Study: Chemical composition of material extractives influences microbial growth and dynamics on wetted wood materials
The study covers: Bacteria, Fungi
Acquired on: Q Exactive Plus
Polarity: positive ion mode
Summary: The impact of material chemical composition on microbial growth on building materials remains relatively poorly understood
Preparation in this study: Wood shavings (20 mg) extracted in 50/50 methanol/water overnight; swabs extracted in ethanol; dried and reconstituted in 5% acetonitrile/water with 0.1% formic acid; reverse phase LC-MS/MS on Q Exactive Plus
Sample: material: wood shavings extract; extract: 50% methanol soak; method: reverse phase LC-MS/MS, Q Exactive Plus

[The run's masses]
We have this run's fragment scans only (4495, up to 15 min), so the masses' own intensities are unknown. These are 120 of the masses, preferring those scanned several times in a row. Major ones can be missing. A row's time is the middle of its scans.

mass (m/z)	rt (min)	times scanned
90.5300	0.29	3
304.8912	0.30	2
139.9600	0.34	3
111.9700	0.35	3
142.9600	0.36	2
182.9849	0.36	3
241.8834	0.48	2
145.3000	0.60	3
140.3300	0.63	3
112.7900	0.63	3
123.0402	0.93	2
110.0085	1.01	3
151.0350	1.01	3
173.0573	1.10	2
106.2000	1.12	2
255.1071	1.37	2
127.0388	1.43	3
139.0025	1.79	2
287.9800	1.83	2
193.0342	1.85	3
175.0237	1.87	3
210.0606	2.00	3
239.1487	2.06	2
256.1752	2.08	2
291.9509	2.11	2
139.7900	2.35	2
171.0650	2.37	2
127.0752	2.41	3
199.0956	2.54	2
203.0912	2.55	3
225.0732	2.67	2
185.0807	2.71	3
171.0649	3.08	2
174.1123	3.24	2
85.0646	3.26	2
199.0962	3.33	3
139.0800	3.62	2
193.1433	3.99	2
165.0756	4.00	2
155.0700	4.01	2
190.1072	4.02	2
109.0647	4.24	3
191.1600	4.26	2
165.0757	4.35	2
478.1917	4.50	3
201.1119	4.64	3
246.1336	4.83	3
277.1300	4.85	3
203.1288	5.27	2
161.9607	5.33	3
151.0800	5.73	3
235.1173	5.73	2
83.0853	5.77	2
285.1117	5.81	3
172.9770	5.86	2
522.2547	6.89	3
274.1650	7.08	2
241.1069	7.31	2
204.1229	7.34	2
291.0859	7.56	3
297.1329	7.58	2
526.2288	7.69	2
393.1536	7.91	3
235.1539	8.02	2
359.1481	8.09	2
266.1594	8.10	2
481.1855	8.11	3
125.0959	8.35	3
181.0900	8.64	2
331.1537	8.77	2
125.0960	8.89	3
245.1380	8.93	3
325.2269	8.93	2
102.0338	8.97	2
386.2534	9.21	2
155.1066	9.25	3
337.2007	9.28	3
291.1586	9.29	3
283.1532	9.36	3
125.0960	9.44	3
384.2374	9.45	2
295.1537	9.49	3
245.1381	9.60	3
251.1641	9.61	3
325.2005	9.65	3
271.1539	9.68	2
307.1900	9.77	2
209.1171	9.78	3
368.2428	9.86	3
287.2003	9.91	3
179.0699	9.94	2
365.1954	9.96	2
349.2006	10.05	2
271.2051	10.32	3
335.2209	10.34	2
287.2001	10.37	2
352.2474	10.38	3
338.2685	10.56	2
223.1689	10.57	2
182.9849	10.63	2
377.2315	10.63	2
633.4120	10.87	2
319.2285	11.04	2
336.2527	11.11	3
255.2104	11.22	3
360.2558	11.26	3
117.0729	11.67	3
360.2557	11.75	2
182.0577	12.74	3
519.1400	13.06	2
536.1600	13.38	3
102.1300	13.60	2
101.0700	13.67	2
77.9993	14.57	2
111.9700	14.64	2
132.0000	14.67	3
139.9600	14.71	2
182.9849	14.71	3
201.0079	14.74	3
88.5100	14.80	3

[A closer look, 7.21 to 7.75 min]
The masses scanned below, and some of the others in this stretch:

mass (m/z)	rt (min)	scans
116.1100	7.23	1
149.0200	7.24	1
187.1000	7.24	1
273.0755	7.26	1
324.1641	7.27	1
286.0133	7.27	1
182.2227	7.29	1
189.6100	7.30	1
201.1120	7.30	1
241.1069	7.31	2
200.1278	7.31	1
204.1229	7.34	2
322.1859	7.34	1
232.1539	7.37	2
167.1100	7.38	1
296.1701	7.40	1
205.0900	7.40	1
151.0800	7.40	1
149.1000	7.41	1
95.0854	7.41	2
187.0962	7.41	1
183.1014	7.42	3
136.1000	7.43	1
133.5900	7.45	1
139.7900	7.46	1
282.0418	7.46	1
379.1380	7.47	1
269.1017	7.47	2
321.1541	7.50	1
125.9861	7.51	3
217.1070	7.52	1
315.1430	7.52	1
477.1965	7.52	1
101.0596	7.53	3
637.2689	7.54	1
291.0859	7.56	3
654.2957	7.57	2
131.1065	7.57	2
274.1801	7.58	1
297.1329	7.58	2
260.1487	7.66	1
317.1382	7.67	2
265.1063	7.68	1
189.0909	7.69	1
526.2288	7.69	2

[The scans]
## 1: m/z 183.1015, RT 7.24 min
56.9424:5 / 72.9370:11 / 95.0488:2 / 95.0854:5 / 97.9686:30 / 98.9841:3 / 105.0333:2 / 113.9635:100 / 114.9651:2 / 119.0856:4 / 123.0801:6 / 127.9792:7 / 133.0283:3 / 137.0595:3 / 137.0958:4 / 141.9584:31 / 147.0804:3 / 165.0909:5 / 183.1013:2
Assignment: Ion formula probably C10H15O3+. Much of the strong signal is not assigned to this ion.

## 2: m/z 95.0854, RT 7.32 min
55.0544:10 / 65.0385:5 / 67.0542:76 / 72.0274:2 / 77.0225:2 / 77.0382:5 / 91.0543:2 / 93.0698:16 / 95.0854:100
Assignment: The ion is C7H11+.
Assigned peaks: 95.0854: C7H11+ precursor; 67.0542: C5H7+ (C2H4 lost); 65.0385: C5H5+ (C2H6 lost); 55.0544: C4H7+ (C3H4 lost)

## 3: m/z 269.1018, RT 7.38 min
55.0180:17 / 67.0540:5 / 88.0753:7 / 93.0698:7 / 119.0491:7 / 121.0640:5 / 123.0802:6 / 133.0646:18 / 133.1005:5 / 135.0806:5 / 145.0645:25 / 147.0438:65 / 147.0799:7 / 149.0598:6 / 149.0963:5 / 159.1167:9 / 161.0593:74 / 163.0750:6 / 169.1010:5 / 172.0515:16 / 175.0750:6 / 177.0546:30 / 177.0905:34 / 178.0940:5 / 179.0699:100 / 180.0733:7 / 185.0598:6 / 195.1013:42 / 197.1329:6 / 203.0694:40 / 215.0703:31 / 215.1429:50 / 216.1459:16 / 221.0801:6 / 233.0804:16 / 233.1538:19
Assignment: Likely formula C13H16O6 ([M+H]+, ion C13H17O6+).
Assigned peaks: 233.0804: C13H13O4+ (2 H2O lost); 221.0801: C12H13O4+ (CH4O2 lost); 215.0703: C13H11O3+ (3 H2O lost); 203.0694: C12H11O3+; 195.1013: C11H15O3+ (C2H2O3 lost); 185.0598: C12H9O2+; 179.0699: C10H11O3+ (C3H6O3 lost); 177.0905: C11H13O2+ (C2H4O4 lost); 177.0546: C10H9O3+ (C3H8O3 lost); 175.0750: C11H11O2+ (C2H6O4 lost); 172.0515: C11H8O2+•; 163.0750: C10H11O2+ (C3H6O4 lost); 161.0593: C10H9O2+ (C3H8O4 lost); 149.0963: C10H13O+ (C3H4O5 lost); 149.0598: C9H9O2+ (C4H8O4 lost); 147.0799: C10H11O+ (C3H6O5 lost); 147.0438: C9H7O2+ (C4H10O4 lost); 145.0645: C10H9O+ (C3H8O5 lost); 135.0806: C9H11O+ (C4H6O5 lost); 133.1005: C10H13+ (C3H4O6 lost); 133.0646: C9H9O+ (C4H8O5 lost); 123.0802: C8H11O+ (C5H6O5 lost); 121.0640: C8H9O+ (C5H8O5 lost); 119.0491: C8H7O+ (C5H10O5 lost); 93.0698: C7H9+ (C6H8O6 lost); 67.0540: C5H7+; 55.0180: C3H3O+

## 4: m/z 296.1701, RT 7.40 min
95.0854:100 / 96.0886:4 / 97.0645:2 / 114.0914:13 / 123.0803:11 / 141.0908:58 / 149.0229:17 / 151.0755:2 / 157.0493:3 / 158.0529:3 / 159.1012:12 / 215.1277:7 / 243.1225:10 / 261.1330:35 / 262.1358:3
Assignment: Tentatively the lipid MG 9:1;O3 (C12H22O7, [M+NH4]+).
Assigned peaks: 261.1330: C12H21O6+ (H2O + NH3 lost); 243.1225: C12H19O5+ (2 H2O + NH3 lost); 215.1277: C11H19O4+; 159.1012: C8H15O3+ (C4H11NO4 lost); 149.0229: C8H5O3+; 141.0908: C8H13O2+; 123.0803: C8H11O+; 95.0854: C7H11+

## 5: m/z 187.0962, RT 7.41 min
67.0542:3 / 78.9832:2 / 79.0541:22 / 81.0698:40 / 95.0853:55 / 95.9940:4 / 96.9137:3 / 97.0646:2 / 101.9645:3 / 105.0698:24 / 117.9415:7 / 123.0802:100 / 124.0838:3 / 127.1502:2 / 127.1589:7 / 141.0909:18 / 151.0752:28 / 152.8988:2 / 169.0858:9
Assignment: The ion is C9H15O4+.
Assigned peaks: 169.0858: C9H13O3+ (H2O lost); 151.0752: C9H11O2+ (2 H2O lost); 141.0909: C8H13O2+ (CH2O2 lost); 123.0802: C8H11O+ (CH2O2 + H2O lost); 105.0698: C8H9+; 95.0853: C7H11+ (C2H4O4 lost); 81.0698: C6H9+ (C3H6O4 lost); 79.0541: C6H7+ (C3H8O4 lost)

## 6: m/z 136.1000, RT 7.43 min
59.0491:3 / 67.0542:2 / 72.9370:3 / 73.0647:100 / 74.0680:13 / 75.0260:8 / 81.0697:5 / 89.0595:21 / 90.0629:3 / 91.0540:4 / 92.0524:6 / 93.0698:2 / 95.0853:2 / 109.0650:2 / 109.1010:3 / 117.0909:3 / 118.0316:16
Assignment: Formula: undetermined. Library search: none.

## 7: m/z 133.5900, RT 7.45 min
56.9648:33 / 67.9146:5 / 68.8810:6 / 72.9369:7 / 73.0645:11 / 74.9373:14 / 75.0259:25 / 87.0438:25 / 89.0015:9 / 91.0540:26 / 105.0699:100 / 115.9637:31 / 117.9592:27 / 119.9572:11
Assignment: Formula: undetermined. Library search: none.

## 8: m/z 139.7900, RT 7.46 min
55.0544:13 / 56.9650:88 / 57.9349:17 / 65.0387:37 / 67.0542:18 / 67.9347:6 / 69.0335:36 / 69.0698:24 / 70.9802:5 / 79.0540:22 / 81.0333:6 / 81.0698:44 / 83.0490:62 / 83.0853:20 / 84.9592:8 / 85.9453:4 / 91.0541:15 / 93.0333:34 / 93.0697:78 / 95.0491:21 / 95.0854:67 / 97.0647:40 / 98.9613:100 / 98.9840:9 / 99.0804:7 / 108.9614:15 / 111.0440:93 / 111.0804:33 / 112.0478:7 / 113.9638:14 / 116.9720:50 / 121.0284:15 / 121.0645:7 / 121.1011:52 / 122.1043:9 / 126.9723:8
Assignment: Formula: undetermined. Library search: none.

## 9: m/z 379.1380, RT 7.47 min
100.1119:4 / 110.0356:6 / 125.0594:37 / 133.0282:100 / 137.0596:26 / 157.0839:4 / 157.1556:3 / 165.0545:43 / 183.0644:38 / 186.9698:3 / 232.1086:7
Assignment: Best formula C19H22O8 as [M+H]+; not identified further.
Assigned peaks: 183.0644: C9H11O4+ (C10H12O4 lost); 165.0545: C9H9O3+; 137.0596: C8H9O2+; 133.0282: C8H5O2+; 125.0594: C7H9O2+

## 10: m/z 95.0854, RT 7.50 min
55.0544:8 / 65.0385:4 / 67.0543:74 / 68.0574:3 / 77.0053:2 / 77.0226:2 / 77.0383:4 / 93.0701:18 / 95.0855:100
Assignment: The ion is C7H11+.
Assigned peaks: 95.0855: C7H11+ precursor; 67.0543: C5H7+ (C2H4 lost); 65.0385: C5H5+ (C2H6 lost); 55.0544: C4H7+ (C3H4 lost)

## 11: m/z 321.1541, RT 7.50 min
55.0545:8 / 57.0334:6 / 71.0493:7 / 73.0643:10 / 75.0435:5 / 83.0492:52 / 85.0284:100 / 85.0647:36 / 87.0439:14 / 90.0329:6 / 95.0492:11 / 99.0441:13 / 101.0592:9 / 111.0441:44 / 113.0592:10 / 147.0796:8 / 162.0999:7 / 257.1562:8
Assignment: Likely formula C14H24O8 ([M+H]+, ion C14H25O8+).
Assigned peaks: 147.0796: C10H11O+; 113.0592: C6H9O2+; 111.0441: C6H7O2+; 101.0592: C5H9O2+; 99.0441: C5H7O2+; 95.0492: C6H7O+; 87.0439: C4H7O2+; 85.0647: C5H9O+; 85.0284: C4H5O2+; 83.0492: C5H7O+; 75.0435: C3H7O2+; 73.0643: C4H9O+; 71.0493: C4H7O+; 57.0334: C3H5O+; 55.0545: C4H7+

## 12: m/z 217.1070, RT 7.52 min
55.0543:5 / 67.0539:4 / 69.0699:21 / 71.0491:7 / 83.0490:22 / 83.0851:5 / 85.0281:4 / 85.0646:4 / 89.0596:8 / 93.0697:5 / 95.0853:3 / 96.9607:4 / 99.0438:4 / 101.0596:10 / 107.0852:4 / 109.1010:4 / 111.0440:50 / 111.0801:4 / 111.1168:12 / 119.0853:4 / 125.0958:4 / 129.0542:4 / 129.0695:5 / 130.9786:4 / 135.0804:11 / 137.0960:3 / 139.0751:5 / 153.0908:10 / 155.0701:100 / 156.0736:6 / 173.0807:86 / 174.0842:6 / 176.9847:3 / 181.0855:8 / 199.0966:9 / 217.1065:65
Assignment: The ion is C10H17O5+.
Assigned peaks: 217.1065: C10H17O5+ precursor; 199.0966: C10H15O4+ (H2O lost); 181.0855: C10H13O3+ (2 H2O lost); 173.0807: C8H13O4+ (C2H4O lost); 155.0701: C8H11O3+ (C2H6O2 lost); 153.0908: C9H13O2+ (CH2O2 + H2O lost); 139.0751: C8H11O2+ (C2H6O3 lost); 135.0804: C9H11O+; 111.1168: C8H15+ (C2H2O5 lost); 111.0801: C7H11O+ (C3H6O4 lost); 111.0440: C6H7O2+ (C4H10O3 lost); 101.0596: C5H9O2+ (C5H8O3 lost); 99.0438: C5H7O2+ (C5H10O3 lost); 93.0697: C7H9+ (C3H8O5 lost); 89.0596: C4H9O2+ (C6H8O3 lost); 85.0646: C5H9O+ (C5H8O4 lost); 85.0281: C4H5O2+ (C6H12O3 lost); 83.0851: C6H11+ (C4H6O5 lost); 83.0490: C5H7O+ (C5H10O4 lost); 71.0491: C4H7O+ (C6H10O4 lost); 69.0699: C5H9+ (C5H8O5 lost); 55.0543: C4H7+ (C6H10O5 lost)

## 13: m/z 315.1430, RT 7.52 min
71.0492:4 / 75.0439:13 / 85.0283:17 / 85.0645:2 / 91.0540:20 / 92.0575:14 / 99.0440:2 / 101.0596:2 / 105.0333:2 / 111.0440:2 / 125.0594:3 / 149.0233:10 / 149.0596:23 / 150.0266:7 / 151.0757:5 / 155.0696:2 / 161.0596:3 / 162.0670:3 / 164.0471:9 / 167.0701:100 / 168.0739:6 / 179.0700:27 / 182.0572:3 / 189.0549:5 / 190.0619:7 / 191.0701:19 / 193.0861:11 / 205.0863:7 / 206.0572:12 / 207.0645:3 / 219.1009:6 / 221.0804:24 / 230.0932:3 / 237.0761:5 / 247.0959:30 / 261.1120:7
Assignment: Ion formula probably C15H23O7+.
Assigned peaks: 261.1120: C15H17O4+ (3 H2O lost); 247.0959: C14H15O4+; 237.0761: C12H13O5+; 221.0804: C12H13O4+; 219.1009: C13H15O3+; 205.0863: C12H13O3+; 193.0861: C11H13O3+ (C4H10O4 lost); 179.0700: C10H11O3+ (C5H12O4 lost); 167.0701: C9H11O3+ (C6H12O4 lost); 151.0757: C9H11O2+ (C6H12O5 lost); 149.0596: C9H9O2+ (C6H14O5 lost); 149.0233: C8H5O3+; 91.0540: C7H7+; 85.0283: C4H5O2+; 75.0439: C3H7O2+; 71.0492: C4H7O+

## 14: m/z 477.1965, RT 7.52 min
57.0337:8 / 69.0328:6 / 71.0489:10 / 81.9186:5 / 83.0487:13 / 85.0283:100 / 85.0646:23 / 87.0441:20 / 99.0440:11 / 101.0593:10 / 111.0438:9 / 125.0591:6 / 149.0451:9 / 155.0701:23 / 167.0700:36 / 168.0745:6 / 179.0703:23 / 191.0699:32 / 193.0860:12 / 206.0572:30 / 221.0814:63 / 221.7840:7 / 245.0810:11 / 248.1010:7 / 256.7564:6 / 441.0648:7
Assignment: Likely formula C21H32O12 ([M+H]+, ion C21H33O12+). Likely class: Organooxygen compounds.
Assigned peaks: 245.0810: C14H13O4+; 221.0814: C12H13O4+; 206.0572: C11H10O4+•; 193.0860: C11H13O3+; 191.0699: C11H11O3+; 179.0703: C10H11O3+; 167.0700: C9H11O3+; 155.0701: C8H11O3+; 149.0451: C5H9O5+; 125.0591: C7H9O2+; 111.0438: C6H7O2+; 101.0593: C5H9O2+; 99.0440: C5H7O2+; 87.0441: C4H7O2+; 85.0646: C5H9O+; 85.0283: C4H5O2+; 83.0487: C5H7O+; 71.0489: C4H7O+; 69.0328: C4H5O+; 57.0337: C3H5O+

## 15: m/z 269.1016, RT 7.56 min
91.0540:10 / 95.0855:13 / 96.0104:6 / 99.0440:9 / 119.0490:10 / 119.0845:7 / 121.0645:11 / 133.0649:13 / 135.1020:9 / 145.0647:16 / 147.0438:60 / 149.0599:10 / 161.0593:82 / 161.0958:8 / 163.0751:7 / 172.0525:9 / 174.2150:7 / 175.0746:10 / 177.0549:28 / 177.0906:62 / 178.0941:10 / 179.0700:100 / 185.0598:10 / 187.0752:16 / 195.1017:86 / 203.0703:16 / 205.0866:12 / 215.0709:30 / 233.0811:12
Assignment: Likely formula C13H16O6 ([M+H]+, ion C13H17O6+).
Assigned peaks: 233.0811: C13H13O4+ (2 H2O lost); 215.0709: C13H11O3+ (3 H2O lost); 205.0866: C12H13O3+ (CH2O2 + H2O lost); 203.0703: C12H11O3+; 195.1017: C11H15O3+ (C2H2O3 lost); 187.0752: C12H11O2+; 185.0598: C12H9O2+; 179.0700: C10H11O3+ (C3H6O3 lost); 177.0906: C11H13O2+ (C2H4O4 lost); 177.0549: C10H9O3+ (C3H8O3 lost); 175.0746: C11H11O2+ (C2H6O4 lost); 163.0751: C10H11O2+ (C3H6O4 lost); 161.0958: C11H13O+ (C2H4O5 lost); 161.0593: C10H9O2+ (C3H8O4 lost); 149.0599: C9H9O2+ (C4H8O4 lost); 147.0438: C9H7O2+ (C4H10O4 lost); 145.0647: C10H9O+ (C3H8O5 lost); 133.0649: C9H9O+ (C4H8O5 lost); 121.0645: C8H9O+ (C5H8O5 lost); 119.0845: C9H11+ (C4H6O6 lost); 119.0490: C8H7O+ (C5H10O5 lost); 99.0440: C5H7O2+ (C8H10O4 lost); 95.0855: C7H11+ (C6H6O6 lost); 91.0540: C7H7+ (C6H10O6 lost)

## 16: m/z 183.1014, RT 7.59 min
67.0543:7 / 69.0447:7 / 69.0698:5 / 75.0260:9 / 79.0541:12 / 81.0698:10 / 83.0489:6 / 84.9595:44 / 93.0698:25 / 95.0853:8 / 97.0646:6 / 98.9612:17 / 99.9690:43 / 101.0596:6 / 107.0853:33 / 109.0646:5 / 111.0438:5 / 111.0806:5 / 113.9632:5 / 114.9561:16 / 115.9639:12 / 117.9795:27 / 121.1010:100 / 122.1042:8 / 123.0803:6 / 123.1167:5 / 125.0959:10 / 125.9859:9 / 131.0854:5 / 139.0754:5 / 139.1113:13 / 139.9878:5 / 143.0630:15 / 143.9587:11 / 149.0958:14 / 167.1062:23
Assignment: Ion formula probably C10H15O3+.

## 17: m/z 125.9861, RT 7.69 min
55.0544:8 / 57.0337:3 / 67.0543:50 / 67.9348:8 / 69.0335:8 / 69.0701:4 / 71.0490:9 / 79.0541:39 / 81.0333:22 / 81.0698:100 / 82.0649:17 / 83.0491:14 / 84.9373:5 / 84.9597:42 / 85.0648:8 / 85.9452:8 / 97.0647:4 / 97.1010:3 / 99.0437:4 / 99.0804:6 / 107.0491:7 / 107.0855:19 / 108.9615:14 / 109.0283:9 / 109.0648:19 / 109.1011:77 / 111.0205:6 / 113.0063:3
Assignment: Formula: undetermined. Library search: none.

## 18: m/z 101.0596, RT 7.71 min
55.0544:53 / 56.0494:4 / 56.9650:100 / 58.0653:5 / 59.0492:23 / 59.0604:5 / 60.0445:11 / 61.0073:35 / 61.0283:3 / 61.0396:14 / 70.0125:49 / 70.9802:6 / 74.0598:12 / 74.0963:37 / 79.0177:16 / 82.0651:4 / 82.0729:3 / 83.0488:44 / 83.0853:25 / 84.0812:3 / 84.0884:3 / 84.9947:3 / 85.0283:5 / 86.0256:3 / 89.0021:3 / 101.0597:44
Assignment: Likely formula C5H8O2 ([M+H]+, ion C5H9O2+). Much of the strong signal is not assigned to this ion.

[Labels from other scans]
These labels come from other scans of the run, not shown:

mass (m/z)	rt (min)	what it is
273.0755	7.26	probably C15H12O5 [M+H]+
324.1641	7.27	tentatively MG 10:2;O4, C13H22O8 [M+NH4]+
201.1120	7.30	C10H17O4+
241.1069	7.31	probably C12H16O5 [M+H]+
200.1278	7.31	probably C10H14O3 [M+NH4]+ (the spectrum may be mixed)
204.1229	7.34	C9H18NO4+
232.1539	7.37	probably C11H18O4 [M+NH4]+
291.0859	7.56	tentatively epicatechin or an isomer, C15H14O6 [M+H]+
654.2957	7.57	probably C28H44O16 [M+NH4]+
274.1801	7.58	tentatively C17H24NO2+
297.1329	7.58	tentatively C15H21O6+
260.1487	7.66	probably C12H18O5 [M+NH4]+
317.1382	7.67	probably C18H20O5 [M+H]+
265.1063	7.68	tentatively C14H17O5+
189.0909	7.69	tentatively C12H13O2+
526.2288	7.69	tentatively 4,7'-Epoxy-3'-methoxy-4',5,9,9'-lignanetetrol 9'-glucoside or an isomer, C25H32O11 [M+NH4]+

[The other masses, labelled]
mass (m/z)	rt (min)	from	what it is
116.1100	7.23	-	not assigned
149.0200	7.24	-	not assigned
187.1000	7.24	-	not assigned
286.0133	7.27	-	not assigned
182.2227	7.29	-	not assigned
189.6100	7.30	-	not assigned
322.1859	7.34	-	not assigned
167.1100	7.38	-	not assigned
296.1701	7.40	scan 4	tentatively MG 9:1;O3, C12H22O7 [M+NH4]+
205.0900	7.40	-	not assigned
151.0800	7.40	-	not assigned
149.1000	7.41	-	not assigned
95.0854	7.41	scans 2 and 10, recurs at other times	C7H11+ (perhaps background, or a peak's tail)
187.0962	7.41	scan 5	C9H15O4+
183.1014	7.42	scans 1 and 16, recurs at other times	tentatively C10H15O3+ (the spectrum may be mixed) (perhaps background, or a peak's tail)
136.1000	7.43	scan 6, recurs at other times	not assigned (perhaps background, or a peak's tail)
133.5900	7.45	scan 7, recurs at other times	not assigned (perhaps background, or a peak's tail)
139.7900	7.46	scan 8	not assigned
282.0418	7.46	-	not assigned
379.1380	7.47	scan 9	probably C19H22O8 [M+H]+
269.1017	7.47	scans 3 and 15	probably C13H16O6 [M+H]+
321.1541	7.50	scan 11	probably C14H24O8 [M+H]+
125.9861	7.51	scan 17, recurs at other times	not assigned (perhaps background, or a peak's tail)
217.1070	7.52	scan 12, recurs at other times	C10H17O5+ (perhaps background, or a peak's tail)
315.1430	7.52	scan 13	tentatively C15H23O7+
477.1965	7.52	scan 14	probably C21H32O12 [M+H]+
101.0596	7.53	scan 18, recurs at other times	probably C5H8O2 [M+H]+ (the spectrum may be mixed) (perhaps background, or a peak's tail)
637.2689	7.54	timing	probably [M+H]+ of the molecule that gives 654.2957 (C28H44O16)
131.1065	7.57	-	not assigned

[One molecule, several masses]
- At 7.57 min, 2 masses probably come from one molecule, C28H44O16: 654.2957 [M+NH4]+ and 637.2689 [M+H]+.